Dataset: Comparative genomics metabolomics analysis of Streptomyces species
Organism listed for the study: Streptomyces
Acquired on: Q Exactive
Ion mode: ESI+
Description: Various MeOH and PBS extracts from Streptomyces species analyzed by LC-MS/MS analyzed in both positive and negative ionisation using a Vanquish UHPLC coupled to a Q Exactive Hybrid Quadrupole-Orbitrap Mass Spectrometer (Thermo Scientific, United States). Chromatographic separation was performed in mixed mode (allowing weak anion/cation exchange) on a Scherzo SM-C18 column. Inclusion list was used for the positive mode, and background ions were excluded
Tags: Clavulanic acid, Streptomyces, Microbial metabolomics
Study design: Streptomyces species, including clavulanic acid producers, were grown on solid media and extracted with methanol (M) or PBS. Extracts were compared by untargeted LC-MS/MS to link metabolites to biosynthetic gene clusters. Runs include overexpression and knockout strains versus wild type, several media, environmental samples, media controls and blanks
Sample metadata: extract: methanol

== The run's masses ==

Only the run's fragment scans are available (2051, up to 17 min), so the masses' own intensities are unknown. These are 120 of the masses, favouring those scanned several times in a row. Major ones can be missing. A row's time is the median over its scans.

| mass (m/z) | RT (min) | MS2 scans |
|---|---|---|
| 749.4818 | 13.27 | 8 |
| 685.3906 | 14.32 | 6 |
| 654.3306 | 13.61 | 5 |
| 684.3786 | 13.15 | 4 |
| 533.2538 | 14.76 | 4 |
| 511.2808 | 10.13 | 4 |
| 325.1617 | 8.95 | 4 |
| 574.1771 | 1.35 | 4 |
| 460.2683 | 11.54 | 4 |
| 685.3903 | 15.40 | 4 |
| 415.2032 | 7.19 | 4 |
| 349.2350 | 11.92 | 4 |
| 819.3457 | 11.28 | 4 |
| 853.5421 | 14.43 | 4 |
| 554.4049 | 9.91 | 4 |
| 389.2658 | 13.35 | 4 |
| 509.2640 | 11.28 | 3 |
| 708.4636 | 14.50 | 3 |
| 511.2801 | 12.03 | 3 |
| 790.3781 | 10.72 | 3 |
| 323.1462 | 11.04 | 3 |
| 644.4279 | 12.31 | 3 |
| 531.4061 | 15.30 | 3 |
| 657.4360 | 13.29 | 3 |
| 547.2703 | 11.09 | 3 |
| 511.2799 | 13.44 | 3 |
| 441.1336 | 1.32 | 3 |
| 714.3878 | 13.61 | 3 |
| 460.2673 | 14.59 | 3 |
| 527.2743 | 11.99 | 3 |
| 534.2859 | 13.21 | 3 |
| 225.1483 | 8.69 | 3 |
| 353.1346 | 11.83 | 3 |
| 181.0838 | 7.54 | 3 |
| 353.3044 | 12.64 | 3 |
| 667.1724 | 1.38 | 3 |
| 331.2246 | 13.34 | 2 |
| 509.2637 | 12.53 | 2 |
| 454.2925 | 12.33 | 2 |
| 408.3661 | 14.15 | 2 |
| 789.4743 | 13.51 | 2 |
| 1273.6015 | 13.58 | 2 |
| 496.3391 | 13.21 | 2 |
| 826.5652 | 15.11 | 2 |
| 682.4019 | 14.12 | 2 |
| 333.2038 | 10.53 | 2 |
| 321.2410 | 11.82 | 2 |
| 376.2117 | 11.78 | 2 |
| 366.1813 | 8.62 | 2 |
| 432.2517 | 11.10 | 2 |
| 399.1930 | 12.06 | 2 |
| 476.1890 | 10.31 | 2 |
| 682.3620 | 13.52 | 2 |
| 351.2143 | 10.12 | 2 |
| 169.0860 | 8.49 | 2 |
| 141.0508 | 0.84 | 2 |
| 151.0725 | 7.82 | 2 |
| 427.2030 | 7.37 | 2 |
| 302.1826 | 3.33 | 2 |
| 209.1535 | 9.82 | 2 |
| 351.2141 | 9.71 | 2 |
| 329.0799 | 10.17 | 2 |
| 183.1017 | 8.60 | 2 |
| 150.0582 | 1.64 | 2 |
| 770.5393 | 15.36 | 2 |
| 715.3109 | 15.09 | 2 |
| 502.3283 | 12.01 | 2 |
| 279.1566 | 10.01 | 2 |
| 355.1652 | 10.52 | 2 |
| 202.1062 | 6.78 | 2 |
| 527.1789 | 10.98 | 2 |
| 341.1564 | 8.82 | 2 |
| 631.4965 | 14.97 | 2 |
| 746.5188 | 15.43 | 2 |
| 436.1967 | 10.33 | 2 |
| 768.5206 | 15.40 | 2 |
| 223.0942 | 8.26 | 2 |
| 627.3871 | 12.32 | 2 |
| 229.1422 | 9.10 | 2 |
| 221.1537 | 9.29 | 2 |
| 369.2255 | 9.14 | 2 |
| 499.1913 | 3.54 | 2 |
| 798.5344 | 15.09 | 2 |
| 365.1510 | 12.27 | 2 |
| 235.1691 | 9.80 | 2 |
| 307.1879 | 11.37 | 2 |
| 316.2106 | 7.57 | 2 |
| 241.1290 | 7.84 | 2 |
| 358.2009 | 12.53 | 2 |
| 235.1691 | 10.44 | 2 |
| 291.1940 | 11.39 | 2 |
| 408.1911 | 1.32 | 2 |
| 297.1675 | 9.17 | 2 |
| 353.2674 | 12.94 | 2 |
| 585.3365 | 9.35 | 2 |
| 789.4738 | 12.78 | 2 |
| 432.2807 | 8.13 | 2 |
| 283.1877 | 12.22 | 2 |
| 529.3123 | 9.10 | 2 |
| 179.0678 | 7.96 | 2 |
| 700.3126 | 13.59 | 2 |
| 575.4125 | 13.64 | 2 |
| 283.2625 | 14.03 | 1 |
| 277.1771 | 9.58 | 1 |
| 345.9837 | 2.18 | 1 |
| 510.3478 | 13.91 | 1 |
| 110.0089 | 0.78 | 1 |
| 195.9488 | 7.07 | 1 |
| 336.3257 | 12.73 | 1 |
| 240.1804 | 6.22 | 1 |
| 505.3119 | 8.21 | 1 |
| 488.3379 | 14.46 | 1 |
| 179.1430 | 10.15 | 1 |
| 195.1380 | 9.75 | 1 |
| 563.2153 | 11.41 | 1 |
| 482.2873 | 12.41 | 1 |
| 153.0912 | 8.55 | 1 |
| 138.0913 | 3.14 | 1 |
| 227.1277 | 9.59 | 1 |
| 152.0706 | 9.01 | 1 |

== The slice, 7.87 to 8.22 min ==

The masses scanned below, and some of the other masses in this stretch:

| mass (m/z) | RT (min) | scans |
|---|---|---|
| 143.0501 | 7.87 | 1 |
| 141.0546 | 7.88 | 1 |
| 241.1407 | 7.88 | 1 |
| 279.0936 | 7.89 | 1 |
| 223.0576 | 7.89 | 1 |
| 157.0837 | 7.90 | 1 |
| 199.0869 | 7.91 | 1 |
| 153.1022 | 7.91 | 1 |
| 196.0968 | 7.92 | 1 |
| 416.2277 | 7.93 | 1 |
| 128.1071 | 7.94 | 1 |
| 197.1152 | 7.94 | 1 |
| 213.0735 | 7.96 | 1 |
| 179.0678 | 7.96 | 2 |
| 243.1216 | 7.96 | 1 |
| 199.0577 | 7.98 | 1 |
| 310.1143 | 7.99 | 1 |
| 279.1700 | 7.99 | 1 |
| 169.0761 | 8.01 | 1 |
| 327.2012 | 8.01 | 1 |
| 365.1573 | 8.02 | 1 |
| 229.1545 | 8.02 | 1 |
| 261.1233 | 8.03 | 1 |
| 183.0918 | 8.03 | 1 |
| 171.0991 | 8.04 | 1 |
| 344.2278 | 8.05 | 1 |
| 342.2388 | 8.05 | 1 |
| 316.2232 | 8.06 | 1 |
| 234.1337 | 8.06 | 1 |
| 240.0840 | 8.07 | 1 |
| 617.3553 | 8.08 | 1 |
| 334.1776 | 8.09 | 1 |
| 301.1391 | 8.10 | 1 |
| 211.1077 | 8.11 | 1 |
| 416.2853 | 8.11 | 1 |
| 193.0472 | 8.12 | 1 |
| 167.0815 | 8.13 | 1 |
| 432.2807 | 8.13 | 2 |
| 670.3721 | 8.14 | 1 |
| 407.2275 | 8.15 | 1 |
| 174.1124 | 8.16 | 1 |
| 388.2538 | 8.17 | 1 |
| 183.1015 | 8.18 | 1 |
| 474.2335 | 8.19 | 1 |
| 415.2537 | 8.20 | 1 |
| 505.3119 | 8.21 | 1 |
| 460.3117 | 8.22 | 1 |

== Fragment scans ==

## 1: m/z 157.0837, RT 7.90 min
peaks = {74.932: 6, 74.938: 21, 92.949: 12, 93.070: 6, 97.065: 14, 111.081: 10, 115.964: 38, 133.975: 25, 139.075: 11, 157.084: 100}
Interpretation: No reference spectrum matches. Formula: undetermined.

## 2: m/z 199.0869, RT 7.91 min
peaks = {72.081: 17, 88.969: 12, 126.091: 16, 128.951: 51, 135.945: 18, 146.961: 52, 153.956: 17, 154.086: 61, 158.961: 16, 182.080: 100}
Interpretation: The ion is C12H11N2O+. This scan alone may not settle the call. Much of the strong signal is not assigned to this ion.

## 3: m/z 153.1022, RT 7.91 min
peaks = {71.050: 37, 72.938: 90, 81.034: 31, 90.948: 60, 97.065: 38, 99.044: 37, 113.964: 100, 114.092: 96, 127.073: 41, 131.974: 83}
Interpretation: Ion formula probably C8H13N2O+. This scan alone may not settle the call. Much of the strong signal is not assigned to this ion.

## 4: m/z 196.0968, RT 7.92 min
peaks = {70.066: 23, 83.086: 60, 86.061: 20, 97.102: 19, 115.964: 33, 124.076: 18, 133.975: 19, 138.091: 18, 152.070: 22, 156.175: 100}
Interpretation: The ion is C10H14NO3+.
Peaks: m/z 70.066 C4H8N+; m/z 83.086 C6H11+; m/z 86.061 C4H8NO+; m/z 97.102 C7H13+ loss of C3HNO3; m/z 124.076 C7H10NO+ loss of C3H4O2; m/z 138.091 C8H12NO+ loss of C2H2O2; m/z 152.070 C8H10NO2+ loss of C2H4O

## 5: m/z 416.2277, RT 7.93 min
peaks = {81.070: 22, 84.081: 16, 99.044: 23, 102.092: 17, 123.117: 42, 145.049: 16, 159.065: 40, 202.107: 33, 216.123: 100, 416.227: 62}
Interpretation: C20H34NO8+; most likely C20H33NO8 as [M+H]+. No structure assigned.
Peaks: m/z 81.070 C6H9+; m/z 84.081 C5H10N+; m/z 99.044 C5H7O2+; m/z 102.092 C5H12NO+; m/z 123.117 C9H15+; m/z 145.049 C6H9O4+; m/z 159.065 C7H11O4+; m/z 202.107 C9H16NO4+; m/z 216.123 C10H18NO4+; m/z 416.227 precursor

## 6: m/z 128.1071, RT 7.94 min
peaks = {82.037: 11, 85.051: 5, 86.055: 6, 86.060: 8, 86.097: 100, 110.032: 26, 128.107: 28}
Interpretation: The ion is C7H14NO+.
Peaks: m/z 86.060 C4H8NO+ loss of C3H6; m/z 86.097 C5H12N+ loss of C2H2O; m/z 128.107 precursor

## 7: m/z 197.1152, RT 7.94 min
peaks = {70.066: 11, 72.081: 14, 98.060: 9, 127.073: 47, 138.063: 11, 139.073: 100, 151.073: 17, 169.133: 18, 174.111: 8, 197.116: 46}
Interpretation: Ion formula probably C7H13N6O+.
Peaks: m/z 70.066 C4H8N+; m/z 72.081 C4H10N+; m/z 197.116 precursor

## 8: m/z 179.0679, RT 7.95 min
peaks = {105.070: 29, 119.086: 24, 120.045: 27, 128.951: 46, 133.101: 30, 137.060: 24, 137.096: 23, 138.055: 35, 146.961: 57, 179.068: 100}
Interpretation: Ion formula probably C8H12NaO3+. This spectrum alone may not be enough to confirm it.

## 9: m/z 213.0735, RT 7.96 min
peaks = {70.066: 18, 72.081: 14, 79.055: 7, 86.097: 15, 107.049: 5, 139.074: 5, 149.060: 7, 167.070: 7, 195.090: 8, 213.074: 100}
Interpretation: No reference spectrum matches. Formula: undetermined. Precursor loses C2H2O3 to 139.074. Fragments with one fitting formula: 70.066 C4H8N+.

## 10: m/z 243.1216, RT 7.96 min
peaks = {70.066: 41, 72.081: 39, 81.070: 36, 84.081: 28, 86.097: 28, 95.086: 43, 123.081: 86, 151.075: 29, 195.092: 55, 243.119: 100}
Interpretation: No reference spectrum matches. Formula: undetermined. Fragments with one fitting formula: 123.081 C8H11O+, 95.086 C7H11+, 86.097 C5H12N+, 84.081 C5H10N+, 81.070 C6H9+, 72.081 C4H10N+, 70.066 C4H8N+.

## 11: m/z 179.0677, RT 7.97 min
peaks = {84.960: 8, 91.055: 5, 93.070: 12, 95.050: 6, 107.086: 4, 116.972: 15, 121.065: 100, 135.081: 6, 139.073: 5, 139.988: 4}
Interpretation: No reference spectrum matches. Formula: undetermined. Fragments with one fitting formula: 95.050 C6H7O+, 93.070 C7H9+.

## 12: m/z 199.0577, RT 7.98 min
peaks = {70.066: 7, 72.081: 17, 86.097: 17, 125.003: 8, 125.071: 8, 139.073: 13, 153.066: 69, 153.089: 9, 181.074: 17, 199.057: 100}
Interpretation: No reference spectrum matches. Formula: undetermined. Fragments with one fitting formula: 125.071 C6H9N2O+.

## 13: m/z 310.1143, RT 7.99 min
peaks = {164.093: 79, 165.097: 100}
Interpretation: Ion formula probably C12H16N5O5+.

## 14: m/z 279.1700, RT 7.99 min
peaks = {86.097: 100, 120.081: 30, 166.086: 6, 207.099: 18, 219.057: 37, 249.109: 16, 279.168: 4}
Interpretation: Ion formula probably C15H23N2O3+. May be an in-source fragment.
Peaks: m/z 86.097 C5H12N+; m/z 120.081 C8H10N+; m/z 166.086 C9H12NO2+; m/z 279.168 precursor

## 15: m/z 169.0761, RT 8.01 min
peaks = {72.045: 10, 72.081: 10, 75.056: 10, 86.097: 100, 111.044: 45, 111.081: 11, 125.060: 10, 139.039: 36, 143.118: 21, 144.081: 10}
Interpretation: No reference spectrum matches. Formula: undetermined. Fragments with one fitting formula: 86.097 C5H12N+, 75.056 C2H7N2O+, 72.081 C4H10N+.

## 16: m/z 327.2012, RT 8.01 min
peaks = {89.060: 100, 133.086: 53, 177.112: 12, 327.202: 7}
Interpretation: The ion is C14H31O8+.
Peaks: m/z 89.060 C4H9O2+; m/z 133.086 C6H13O3+; m/z 177.112 C8H17O4+; m/z 327.202 precursor

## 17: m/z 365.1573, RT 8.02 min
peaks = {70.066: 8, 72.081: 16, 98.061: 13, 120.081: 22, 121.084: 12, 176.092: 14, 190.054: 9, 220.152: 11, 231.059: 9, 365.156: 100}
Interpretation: Ion formula probably C15H21N6O5+. This spectrum alone may not be enough to confirm it.
Peaks: m/z 70.066 C4H8N+; m/z 72.081 C4H10N+; m/z 98.061 C5H8NO+; m/z 120.081 C8H10N+; m/z 176.092 C7H14NO4+; m/z 365.156 precursor

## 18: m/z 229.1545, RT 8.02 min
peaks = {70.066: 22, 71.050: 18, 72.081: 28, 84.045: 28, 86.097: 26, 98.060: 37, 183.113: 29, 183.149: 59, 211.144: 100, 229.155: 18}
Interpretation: The ion is C11H21N2O3+.
Peaks: m/z 70.066 C4H8N+; m/z 71.050 C4H7O+; m/z 72.081 C4H10N+; m/z 84.045 C4H6NO+; m/z 86.097 C5H12N+; m/z 98.060 C5H8NO+; m/z 183.113 C9H15N2O2+ loss of C2H6O; m/z 183.149 C10H19N2O+ loss of CH2O2; m/z 211.144 C11H19N2O2+ loss of H2O; m/z 229.155 precursor

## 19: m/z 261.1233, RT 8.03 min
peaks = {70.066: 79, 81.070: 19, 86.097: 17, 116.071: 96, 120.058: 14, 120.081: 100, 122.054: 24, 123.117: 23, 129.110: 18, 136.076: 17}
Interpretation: [M+H]+ of C14H16N2O3; a weak lead is cyclo(tyrosyl-prolyl), O=C1NC(Cc2ccc(O)cc2)C(=O)N2CCCC12 or something close to it. Class: Carboxylic acids and derivatives.
Peaks: m/z 70.066 C4H8N+; m/z 81.070 C6H9+; m/z 86.097 C5H12N+; m/z 116.071 C5H10NO2+; m/z 120.058 C8H8O+•; m/z 120.081 C8H10N+; m/z 136.076 C8H10NO+

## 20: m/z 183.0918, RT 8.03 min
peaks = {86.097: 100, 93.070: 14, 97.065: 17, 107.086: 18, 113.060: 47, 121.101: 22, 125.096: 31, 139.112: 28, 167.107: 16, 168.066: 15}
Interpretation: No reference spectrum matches. Formula: undetermined. Fragments with one fitting formula: 121.101 C9H13+, 86.097 C5H12N+.

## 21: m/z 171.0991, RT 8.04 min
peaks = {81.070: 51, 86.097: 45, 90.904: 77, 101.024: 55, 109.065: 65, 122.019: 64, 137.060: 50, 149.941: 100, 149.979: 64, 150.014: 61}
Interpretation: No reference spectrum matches. Formula: undetermined.

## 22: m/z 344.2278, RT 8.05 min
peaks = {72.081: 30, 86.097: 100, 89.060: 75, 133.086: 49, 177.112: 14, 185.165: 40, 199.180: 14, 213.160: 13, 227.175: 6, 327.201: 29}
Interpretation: The ion is C14H34NO8+. This scan alone may not settle the call.
Peaks: m/z 89.060 C4H9O2+; m/z 133.086 C6H13O3+; m/z 177.112 C8H17O4+; m/z 327.201 C14H31O8+ loss of NH3

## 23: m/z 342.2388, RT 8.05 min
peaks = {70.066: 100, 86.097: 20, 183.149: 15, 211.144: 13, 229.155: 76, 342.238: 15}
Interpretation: Putatively diprotin A (C17H31N3O4, [M+H]+): CC(CC)C(N)C(=O)N1CCCC1C(=O)NC(C(=O)O)C(C)CC Isomers are not excluded.
Peaks: m/z 70.066 C4H8N+; m/z 86.097 C5H12N+; m/z 183.149 C10H19N2O+; m/z 211.144 C11H19N2O2+; m/z 229.155 C11H21N2O3+; m/z 342.238 precursor

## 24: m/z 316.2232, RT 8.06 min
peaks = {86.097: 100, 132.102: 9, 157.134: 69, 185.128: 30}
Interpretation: C15H30N3O4+; most likely C15H29N3O4 as [M+H]+. No structure assigned.
Peaks: m/z 86.097 C5H12N+; m/z 132.102 C6H14NO2+; m/z 157.134 C8H17N2O+; m/z 185.128 C9H17N2O2+
Possible structures for C15H29N3O4 [M+H]+ (probability): 13% Leu-Ala-Leu, CC(C)CC(N)C(=O)NC(C)C(=O)NC(CC(C)C)C(=O)O; 87% something else

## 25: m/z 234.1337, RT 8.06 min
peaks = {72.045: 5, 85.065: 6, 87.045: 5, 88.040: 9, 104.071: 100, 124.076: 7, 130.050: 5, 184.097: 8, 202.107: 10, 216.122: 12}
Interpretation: [M+H]+ of C10H19NO5; best candidate, uncertain: Methyl pantothenate, COC(=O)CCNC(=O)C(O)C(C)(C)CO.
Peaks: m/z 72.045 C3H6NO+; m/z 85.065 C5H9O+; m/z 87.045 C4H7O2+; m/z 88.040 C3H6NO2+; m/z 104.071 C4H10NO2+; m/z 124.076 C7H10NO+; m/z 130.050 C5H8NO3+; m/z 184.097 C9H14NO3+; m/z 202.107 C9H16NO4+ loss of CH4O
Possible structures for C10H19NO5 [M+H]+ (probability): 64% Methyl pantothenate, COC(=O)CCNC(=O)C(O)C(C)(C)CO; 36% something else

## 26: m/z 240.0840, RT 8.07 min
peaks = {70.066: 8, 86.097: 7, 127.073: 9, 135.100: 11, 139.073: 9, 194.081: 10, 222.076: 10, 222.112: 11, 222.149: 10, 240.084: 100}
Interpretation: Ion formula probably C9H15NNaO5+. Another ion of the same compound would help confirm this.

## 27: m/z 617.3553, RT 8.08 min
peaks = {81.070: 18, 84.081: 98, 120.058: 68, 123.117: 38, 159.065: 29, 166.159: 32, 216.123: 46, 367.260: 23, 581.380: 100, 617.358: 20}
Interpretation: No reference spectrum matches. Formula: undetermined. Precursor loses HCl to 581.380. Fragments with one fitting formula: 166.159 C11H20N+, 123.117 C9H15+, 84.081 C5H10N+, 81.070 C6H9+.

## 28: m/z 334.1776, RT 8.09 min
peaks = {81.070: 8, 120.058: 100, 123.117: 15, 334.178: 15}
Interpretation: C16H29ClNO4+; most likely C16H28ClNO4 as [M+H]+. No structure assigned.
Peaks: m/z 81.070 C6H9+; m/z 120.058 C5H11ClN+; m/z 123.117 C9H15+; m/z 334.178 precursor
Possible structures for C16H28ClNO4 [M+H]+ (probability): 14% CC1(C)CC(OC(=O)CCCC(=O)O)CC(C)(C)N1CCCl (in silico); 86% something else

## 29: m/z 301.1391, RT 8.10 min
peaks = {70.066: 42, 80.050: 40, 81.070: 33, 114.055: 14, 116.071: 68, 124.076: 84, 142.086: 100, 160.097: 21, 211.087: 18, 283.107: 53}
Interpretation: C13H21N2O6+; most likely C13H20N2O6 as [M+H]+. No structure assigned.
Peaks: m/z 70.066 C4H8N+; m/z 80.050 C5H6N+; m/z 81.070 C6H9+; m/z 114.055 C5H8NO2+; m/z 116.071 C5H10NO2+; m/z 124.076 C7H10NO+; m/z 142.086 C7H12NO2+; m/z 160.097 C7H14NO3+; m/z 211.087 C13H11N2O+

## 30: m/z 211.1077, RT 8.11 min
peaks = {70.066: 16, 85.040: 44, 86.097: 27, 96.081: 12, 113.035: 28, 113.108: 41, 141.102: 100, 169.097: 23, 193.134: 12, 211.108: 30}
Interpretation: The ion is C10H15N2O3+.
Peaks: m/z 70.066 C4H8N+; m/z 85.040 C3H5N2O+; m/z 86.097 C5H12N+; m/z 96.081 C6H10N+; m/z 113.035 C4H5N2O2+ loss of C6H10O; m/z 113.108 C6H13N2+ loss of C4H2O3; m/z 141.102 C7H13N2O+ loss of C3H2O2; m/z 169.097 C8H13N2O2+ loss of C2H2O; m/z 211.108 precursor
Possible structures for C10H14N2O3 [M+H]+ (probability): 12% 1-acetyl-3-(2-methylpropylidene)piperazine-2,5-dione, CC(=O)N1CC(=O)NC(=CC(C)C)C1=O; 88% something else

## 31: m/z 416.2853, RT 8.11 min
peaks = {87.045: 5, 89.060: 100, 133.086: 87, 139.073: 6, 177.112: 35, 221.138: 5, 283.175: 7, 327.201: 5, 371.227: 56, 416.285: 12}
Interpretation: C18H42NO9+; most likely C18H38O9 as [M+NH4]+. No structure assigned. Class: Organooxygen compounds.
Peaks: m/z 87.045 C4H7O2+; m/z 89.060 C4H9O2+; m/z 133.086 C6H13O3+; m/z 177.112 C8H17O4+; m/z 221.138 C10H21O5+; m/z 283.175 C12H27O7+; m/z 327.201 C14H31O8+ loss of C4H11NO; m/z 371.227 C16H35O9+ loss of C2H7N; m/z 416.285 precursor
Possible structures for C18H38O9 [M+NH4]+ (probability): 41% 3,6,9,12,15,18,21,24-octaoxahexacosan-1-ol, CCOCCOCCOCCOCCOCCOCCOCCOCCO; 59% something else

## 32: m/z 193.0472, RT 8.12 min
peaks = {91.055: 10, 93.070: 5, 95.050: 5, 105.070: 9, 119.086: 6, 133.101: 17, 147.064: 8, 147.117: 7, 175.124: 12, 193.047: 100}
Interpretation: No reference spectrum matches. Formula: undetermined. Fragments with one fitting formula: 95.050 C6H7O+, 93.070 C7H9+, 91.055 C7H7+.

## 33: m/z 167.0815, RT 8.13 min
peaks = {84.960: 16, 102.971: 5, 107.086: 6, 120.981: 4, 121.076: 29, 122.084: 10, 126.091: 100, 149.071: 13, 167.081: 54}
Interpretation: The ion is C8H11N2O2+. This scan alone may not settle the call. Much of the strong signal is not assigned to this ion.

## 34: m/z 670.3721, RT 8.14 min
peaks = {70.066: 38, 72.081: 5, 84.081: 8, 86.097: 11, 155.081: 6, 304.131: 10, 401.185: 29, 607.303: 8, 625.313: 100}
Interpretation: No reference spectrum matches. Formula: undetermined. Fragments with one fitting formula: 86.097 C5H12N+, 84.081 C5H10N+, 70.066 C4H8N+.

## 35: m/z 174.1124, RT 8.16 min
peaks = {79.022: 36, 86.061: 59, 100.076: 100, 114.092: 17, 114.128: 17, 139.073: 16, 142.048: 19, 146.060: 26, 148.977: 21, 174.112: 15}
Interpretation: C8H16NO3+; most likely C8H15NO3 as [M+H]+. No structure assigned. This scan alone may not settle the call.
Peaks: m/z 86.061 C4H8NO+ loss of C4H8O2; m/z 100.076 C5H10NO+ loss of C3H6O2; m/z 114.092 C6H12NO+ loss of C2H4O2; m/z 174.112 precursor

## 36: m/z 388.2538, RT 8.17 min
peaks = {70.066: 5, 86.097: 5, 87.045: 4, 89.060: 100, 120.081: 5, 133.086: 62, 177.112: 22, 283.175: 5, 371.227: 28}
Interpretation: [M+NH4]+ of C16H34O9, probably Octaethylene glycol, OCCOCCOCCOCCOCCOCCOCCOCCO.
Peaks: m/z 87.045 C4H7O2+; m/z 89.060 C4H9O2+ from *CCOCCO; m/z 133.086 C6H13O3+ from *CCOCCOCCO; m/z 177.112 C8H17O4+ from *CCOCCOCCOCCO; m/z 283.175 C12H27O7+ from *OCCOCCOCCOCCOCCOCCO; m/z 371.227 C16H35O9+ loss of NH3
Possible structures for C16H34O9 [M+NH4]+ (probability): 89% Octaethylene glycol, OCCOCCOCCOCCOCCOCCOCCOCCO; 11% something else

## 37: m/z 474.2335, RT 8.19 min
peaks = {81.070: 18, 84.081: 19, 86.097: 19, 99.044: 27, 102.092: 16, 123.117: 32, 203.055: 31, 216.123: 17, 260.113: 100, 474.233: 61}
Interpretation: Ion formula probably C22H36NO10+.
Peaks: m/z 81.070 C6H9+; m/z 84.081 C5H10N+; m/z 86.097 C5H12N+; m/z 99.044 C5H7O2+; m/z 102.092 C5H12NO+; m/z 123.117 C9H15+; m/z 203.055 C8H11O6+; m/z 216.123 C10H18NO4+; m/z 260.113 C11H18NO6+; m/z 474.233 precursor

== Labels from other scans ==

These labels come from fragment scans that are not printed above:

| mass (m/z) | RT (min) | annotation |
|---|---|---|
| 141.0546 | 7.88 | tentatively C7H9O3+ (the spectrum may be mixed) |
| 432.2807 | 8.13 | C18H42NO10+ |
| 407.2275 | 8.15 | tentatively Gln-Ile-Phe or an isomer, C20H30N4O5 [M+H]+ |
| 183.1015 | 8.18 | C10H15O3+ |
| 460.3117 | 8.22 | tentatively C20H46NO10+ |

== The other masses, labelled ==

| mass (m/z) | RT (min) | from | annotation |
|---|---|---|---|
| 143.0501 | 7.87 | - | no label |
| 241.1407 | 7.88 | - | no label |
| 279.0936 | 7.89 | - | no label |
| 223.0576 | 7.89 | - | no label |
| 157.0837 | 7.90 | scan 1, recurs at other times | no label (perhaps background, or a peak's tail) |
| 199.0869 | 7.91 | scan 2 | probably C12H11N2O+ (the spectrum may be mixed) |
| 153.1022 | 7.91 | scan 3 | tentatively C8H13N2O+ (the spectrum may be mixed) |
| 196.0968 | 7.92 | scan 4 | C10H14NO3+ |
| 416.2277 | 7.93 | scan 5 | probably C20H33NO8 [M+H]+ |
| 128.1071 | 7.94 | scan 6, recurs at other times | C7H14NO+ (perhaps background, or a peak's tail) |
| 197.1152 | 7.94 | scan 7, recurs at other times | tentatively C7H13N6O+ (perhaps background, or a peak's tail) |
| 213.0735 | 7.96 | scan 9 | no label |
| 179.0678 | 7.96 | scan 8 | tentatively C8H12NaO3+ |
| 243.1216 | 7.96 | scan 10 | no label |
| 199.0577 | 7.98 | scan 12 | no label |
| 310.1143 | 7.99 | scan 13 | tentatively C12H16N5O5+ |
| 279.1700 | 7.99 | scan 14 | tentatively C15H23N2O3+ |
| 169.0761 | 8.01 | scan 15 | no label |
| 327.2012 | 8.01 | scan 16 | C14H31O8+ |
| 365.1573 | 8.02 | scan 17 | tentatively C15H21N6O5+ |
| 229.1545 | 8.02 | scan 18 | C11H21N2O3+ |
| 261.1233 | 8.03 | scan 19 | tentatively cyclo(tyrosyl-prolyl) or an isomer, C14H16N2O3 [M+H]+ |
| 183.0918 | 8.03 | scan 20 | no label |
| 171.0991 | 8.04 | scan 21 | no label |
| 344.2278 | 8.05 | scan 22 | probably C14H34NO8+ |
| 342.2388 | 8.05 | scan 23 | putatively diprotin A or an isomer, C17H31N3O4 [M+H]+ |
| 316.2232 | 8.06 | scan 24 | probably C15H29N3O4 [M+H]+ |
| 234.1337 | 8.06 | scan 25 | tentatively Methyl pantothenate, C10H19NO5 [M+H]+ |
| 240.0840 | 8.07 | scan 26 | tentatively C9H15NNaO5+ |
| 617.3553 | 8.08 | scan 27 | no label |
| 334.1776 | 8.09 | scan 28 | probably C16H28ClNO4 [M+H]+ |
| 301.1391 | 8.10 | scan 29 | probably C13H20N2O6 [M+H]+ |
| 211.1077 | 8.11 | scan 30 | C10H15N2O3+ |
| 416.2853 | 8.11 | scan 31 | probably C18H38O9 [M+NH4]+ |
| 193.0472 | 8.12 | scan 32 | no label |
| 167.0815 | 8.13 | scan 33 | probably C8H11N2O2+ (the spectrum may be mixed) |
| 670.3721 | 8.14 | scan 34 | no label |
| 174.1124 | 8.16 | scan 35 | probably C8H15NO3 [M+H]+ |
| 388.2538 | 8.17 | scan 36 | likely Octaethylene glycol, C16H34O9 [M+NH4]+, usually a lab contaminant |
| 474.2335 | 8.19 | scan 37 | tentatively C22H36NO10+ |
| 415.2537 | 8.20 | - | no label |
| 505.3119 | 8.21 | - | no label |